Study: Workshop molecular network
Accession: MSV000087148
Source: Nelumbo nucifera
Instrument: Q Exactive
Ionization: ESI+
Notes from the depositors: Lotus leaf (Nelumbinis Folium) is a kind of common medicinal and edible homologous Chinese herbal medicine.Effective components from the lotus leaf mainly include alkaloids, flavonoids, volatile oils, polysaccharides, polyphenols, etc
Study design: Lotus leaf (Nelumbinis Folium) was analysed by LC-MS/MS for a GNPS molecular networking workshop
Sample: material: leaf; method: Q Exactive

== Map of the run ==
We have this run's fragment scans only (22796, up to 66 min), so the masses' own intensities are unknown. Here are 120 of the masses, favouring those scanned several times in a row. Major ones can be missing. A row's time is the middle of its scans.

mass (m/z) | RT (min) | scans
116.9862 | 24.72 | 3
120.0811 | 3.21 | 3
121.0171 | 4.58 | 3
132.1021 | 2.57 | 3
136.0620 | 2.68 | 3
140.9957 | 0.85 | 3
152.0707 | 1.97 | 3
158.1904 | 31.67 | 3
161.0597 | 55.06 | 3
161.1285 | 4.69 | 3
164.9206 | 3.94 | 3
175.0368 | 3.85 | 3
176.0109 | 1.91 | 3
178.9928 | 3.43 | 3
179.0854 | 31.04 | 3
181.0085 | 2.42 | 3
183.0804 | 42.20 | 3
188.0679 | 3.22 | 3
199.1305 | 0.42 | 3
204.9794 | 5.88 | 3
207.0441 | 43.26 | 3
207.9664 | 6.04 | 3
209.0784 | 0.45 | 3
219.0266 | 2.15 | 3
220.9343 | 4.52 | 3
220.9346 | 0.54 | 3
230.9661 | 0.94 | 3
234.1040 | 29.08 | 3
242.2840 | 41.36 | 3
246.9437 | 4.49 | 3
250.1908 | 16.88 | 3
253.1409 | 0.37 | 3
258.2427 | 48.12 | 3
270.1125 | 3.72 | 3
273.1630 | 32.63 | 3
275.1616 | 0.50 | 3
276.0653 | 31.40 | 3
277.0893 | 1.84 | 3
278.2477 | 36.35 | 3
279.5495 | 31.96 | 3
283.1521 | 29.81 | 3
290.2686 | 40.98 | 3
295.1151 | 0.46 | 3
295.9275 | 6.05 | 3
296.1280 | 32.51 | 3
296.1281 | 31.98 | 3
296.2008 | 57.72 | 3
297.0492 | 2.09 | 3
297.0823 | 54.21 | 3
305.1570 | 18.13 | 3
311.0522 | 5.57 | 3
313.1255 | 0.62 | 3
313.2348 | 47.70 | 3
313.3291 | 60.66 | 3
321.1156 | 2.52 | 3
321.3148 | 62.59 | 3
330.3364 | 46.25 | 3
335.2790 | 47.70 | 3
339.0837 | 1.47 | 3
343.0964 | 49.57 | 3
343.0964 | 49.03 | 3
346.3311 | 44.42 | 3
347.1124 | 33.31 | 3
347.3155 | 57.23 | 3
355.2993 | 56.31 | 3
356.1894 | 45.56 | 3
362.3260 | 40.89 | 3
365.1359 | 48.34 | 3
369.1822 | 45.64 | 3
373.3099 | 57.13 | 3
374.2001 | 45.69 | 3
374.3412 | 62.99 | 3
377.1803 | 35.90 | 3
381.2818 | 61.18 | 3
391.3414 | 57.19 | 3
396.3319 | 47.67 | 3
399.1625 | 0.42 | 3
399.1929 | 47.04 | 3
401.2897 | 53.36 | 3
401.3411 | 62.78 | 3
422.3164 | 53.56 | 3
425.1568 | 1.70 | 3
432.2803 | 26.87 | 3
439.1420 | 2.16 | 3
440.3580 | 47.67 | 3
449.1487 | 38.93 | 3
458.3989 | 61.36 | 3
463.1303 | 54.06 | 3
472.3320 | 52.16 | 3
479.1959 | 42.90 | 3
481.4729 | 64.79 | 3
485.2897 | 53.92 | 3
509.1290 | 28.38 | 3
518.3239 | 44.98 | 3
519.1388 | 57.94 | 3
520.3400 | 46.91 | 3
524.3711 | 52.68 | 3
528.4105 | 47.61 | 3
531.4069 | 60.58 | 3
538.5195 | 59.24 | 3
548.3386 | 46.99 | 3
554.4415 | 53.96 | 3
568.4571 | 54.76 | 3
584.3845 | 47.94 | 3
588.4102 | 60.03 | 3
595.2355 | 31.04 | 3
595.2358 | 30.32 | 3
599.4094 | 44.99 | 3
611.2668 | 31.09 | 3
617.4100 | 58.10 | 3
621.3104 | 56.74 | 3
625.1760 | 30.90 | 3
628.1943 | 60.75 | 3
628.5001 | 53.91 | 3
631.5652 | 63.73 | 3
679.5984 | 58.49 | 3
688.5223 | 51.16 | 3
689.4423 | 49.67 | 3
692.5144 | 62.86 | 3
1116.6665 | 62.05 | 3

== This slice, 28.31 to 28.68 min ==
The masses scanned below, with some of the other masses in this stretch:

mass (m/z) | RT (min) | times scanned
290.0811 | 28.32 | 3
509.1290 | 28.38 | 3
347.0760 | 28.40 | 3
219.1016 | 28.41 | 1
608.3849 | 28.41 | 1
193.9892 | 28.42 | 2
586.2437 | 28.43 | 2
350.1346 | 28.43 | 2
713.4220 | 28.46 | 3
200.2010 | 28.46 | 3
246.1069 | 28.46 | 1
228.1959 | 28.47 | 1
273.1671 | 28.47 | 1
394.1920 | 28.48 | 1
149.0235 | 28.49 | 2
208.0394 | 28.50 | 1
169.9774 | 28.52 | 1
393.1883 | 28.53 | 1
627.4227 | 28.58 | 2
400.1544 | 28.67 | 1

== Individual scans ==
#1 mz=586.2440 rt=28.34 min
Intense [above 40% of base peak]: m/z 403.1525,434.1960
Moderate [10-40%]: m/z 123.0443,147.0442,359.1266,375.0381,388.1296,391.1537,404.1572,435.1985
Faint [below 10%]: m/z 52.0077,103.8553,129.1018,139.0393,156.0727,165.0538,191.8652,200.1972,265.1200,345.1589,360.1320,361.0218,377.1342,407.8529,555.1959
Ion C34H36NO8+, likely [M+H]+ of C34H35NO8; structure open.

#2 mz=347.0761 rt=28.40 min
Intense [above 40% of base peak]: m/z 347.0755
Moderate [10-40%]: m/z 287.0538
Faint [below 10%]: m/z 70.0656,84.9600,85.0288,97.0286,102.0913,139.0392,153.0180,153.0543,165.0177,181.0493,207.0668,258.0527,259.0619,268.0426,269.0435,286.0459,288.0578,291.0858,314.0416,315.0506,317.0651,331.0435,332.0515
Assigned ions: 315.0506 C16H11O7+, 291.0858 C15H15O6+, 153.0543 C8H9O3+. Putatively Syringetin (C17H14O8, [M+H]+): COc1cc(-c2oc3cc(O)cc(O)c3c(=O)c2O)cc(OC)c1O No standard was run, so an isomer is possible. Compound class: Phenylpropanoids and polyketides / Flavonoids.

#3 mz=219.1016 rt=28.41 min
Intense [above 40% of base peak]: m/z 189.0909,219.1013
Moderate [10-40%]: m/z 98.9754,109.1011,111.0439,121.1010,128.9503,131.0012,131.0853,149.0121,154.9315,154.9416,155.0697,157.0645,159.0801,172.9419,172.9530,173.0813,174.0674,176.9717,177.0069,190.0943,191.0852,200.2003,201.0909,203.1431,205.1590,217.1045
Precursor loses H2O to 201.0909, CH2O to 189.0909, C2H4O2 to 159.0801. Ion formula C13H15O3+; adduct and structure open.

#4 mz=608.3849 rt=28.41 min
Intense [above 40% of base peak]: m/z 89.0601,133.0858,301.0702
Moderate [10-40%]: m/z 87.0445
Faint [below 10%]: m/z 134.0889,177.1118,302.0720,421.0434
HO-PEG13-OH, OCCOCCOCCOCCOCCOCCOCCOCCOCCOCCOCCOCCOCCO; C26H54O14, [M+NH4]+. No standard was run. Estimated probability 0.94. Class: Organooxygen compounds.
Chance of each structure for C26H54O14 [M+NH4]+: 0.94 HO-PEG13-OH, OCCOCCOCCOCCOCCOCCOCCOCCOCCOCCOCCOCCOCCO; 0.06 something else

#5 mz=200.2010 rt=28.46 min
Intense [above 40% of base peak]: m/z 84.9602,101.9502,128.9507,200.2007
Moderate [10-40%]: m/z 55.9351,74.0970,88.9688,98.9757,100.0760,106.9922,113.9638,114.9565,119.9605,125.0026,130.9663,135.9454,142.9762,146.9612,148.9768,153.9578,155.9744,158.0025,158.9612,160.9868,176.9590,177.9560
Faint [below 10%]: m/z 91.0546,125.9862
Assigned product ions: 100.0760 C5H10NO+, 74.0970 C4H12N+. Ion C12H26NO+, likely [M+H]+ of C12H25NO; structure open. Much of the strong signal is not assigned to this ion.

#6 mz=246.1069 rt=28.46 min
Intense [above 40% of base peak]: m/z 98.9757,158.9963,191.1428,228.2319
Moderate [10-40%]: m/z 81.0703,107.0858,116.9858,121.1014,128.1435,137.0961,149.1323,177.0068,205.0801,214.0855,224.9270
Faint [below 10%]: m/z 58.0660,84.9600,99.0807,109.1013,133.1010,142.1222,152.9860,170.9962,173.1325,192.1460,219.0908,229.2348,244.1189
Low-mass fragments fit 173.1325 C13H17+, 133.1010 C10H13+, 107.0858 C8H11+, 81.0703 C6H9+.

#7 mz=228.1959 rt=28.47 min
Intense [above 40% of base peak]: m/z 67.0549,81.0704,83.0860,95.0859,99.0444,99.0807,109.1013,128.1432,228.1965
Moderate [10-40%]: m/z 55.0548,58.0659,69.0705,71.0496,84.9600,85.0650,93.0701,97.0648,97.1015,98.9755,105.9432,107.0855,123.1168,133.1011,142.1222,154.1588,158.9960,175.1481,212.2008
Fragment formulas: 109.1013 C8H13+, 99.0807 C6H11O+, 99.0444 C5H7O2+, 95.0859 C7H11+, 83.0860 C6H11+, 81.0704 C6H9+. Ion formula C13H26NO2+; adduct and structure open. Estimated probability 1.00.

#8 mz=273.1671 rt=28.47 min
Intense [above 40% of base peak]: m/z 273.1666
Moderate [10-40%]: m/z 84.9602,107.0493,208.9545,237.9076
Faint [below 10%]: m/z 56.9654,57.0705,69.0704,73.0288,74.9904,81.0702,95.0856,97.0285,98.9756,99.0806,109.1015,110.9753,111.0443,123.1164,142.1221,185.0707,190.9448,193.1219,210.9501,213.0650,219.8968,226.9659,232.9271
Low-mass fragments fit 109.1015 C8H13+, 95.0856 C7H11+, 81.0702 C6H9+, 73.0288 C3H5O2+, 69.0704 C5H9+.

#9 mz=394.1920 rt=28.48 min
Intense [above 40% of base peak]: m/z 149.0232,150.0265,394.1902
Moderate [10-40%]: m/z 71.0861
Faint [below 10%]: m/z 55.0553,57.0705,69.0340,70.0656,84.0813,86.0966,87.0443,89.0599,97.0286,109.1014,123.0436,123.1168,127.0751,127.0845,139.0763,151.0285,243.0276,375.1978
Low-mass fragments fit 89.0599 C4H9O2+, 86.0966 C5H12N+, 71.0861 C5H11+, 70.0656 C4H8N+, 69.0340 C4H5O+.

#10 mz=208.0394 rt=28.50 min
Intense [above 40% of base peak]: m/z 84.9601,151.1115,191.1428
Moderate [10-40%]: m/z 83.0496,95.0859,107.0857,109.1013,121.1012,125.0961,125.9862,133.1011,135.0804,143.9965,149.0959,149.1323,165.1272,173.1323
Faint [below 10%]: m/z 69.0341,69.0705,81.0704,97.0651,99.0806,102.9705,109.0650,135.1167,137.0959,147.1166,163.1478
Probably not a sample metabolite as such: calcium adduct ion, CaC7H10N3O2+. This scan alone may not settle the call. Estimated probability 0.79.

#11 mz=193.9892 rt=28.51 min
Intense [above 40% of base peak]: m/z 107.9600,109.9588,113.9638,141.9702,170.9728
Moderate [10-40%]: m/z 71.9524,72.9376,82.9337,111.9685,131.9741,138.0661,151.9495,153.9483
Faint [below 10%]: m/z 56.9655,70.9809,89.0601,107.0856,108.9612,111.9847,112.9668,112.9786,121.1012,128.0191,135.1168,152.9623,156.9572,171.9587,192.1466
Likely inorganic or metal-containing ion. Estimated probability 0.80.

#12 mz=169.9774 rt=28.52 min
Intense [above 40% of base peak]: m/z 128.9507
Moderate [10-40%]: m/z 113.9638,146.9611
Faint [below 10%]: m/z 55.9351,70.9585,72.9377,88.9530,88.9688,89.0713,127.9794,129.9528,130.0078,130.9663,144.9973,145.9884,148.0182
Likely inorganic or metal-containing ion. Estimated probability 0.80.

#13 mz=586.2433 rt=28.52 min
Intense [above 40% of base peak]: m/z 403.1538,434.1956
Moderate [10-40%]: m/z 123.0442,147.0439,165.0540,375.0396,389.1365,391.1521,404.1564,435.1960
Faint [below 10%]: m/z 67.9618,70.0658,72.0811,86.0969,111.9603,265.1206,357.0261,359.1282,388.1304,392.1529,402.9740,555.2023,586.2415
Fragments: 434.1956 C26H28NO5+, 403.1538 C25H23O5+, 147.0439 C9H7O2+, 123.0442 C7H7O2+. Ion C34H36NO8+, likely [M+H]+ of C34H35NO8; structure open. Estimated probability 0.93.

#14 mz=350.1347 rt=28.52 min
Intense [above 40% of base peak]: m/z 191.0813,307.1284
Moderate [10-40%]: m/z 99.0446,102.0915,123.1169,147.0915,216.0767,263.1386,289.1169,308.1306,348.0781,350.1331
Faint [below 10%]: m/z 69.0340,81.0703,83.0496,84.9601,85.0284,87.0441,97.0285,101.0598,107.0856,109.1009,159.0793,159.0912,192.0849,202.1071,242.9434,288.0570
Precursor loses HNCO to 307.1284. Peaks explained: 307.1284 C15H19N2O5+, 263.1386 C14H19N2O3+, 216.0767 C11H10N3O2+, 191.0813 C10H11N2O2+. Ion C16H20N3O6+, likely [M+H]+ of C16H19N3O6; structure open. Estimated probability 0.70.

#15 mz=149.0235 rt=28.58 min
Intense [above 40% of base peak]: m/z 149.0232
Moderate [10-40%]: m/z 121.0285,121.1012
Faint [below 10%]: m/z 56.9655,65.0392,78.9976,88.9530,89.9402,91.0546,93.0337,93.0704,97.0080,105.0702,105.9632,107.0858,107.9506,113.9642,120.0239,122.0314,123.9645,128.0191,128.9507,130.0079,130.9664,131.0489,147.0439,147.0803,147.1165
Precursor loses CO to 121.0285. Assigned ions: 121.0285 C7H5O2+, 93.0337 C6H5O+, 65.0392 C5H5+. Ion formula C8H5O3+; adduct and structure open.

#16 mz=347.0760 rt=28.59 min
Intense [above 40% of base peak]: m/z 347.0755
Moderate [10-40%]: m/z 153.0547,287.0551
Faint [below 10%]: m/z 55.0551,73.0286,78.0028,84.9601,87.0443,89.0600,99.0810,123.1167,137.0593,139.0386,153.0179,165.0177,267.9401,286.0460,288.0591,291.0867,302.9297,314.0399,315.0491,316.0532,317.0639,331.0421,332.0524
[M+H]+ of C17H14O8: Syringetin, COc1cc(-c2oc3cc(O)cc(O)c3c(=O)c2O)cc(OC)c1O, or an isomer much like it. Estimated probability 0.95. Class: Flavonoids.
Chance of each structure for C17H14O8 [M+H]+: 0.47 Syringetin, COc1cc(-c2oc3cc(O)cc(O)c3c(=O)c2O)cc(OC)c1O; 0.53 something else

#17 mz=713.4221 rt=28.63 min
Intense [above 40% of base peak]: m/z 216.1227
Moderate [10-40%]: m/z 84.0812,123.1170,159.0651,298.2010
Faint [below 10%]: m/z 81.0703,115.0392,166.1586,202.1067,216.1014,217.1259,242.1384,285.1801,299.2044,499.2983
Fragment formulas: 216.1227 C10H18NO4+, 123.1170 C9H15+. Tentative composition C36H61N2O12+. Estimated probability 0.67.

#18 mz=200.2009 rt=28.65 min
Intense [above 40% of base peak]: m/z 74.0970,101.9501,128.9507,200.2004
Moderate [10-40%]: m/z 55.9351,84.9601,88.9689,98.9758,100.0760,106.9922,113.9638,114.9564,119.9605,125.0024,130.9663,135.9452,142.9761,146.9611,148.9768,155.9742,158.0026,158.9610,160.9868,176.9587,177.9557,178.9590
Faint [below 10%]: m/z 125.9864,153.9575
Ion C12H26NO+, likely [M+H]+ of C12H25NO; structure open. Much of the strong signal is not assigned to this ion.

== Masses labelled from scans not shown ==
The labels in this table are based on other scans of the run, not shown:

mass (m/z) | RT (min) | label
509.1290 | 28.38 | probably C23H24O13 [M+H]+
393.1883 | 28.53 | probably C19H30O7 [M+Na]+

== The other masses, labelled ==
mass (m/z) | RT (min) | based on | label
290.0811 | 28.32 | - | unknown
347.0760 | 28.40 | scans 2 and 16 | putatively Syringetin, C17H14O8 [M+H]+
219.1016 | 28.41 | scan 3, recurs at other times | probably C13H15O3+ (perhaps background, or a peak's tail)
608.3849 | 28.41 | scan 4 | HO-PEG13-OH, C26H54O14 [M+NH4]+, usually a lab contaminant
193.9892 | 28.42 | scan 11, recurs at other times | probably an inorganic or metal-containing ion (perhaps background, or a peak's tail)
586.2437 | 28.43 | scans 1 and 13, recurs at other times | probably C34H35NO8 [M+H]+ (perhaps background, or a peak's tail)
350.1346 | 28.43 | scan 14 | probably C16H19N3O6 [M+H]+
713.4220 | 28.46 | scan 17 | tentatively C36H61N2O12+
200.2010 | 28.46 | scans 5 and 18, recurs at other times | probably C12H25NO [M+H]+ (the spectrum may be mixed) (perhaps background, or a peak's tail)
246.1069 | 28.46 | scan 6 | unknown
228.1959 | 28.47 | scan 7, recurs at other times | C13H26NO2+ (perhaps background, or a peak's tail)
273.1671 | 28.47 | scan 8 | unknown
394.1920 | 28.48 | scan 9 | unknown
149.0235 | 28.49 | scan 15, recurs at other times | probably C8H5O3+ (perhaps background, or a peak's tail)
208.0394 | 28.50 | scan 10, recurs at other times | probably a calcium adduct ion (perhaps background, or a peak's tail)
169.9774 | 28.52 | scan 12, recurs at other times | probably an inorganic or metal-containing ion (perhaps background, or a peak's tail)
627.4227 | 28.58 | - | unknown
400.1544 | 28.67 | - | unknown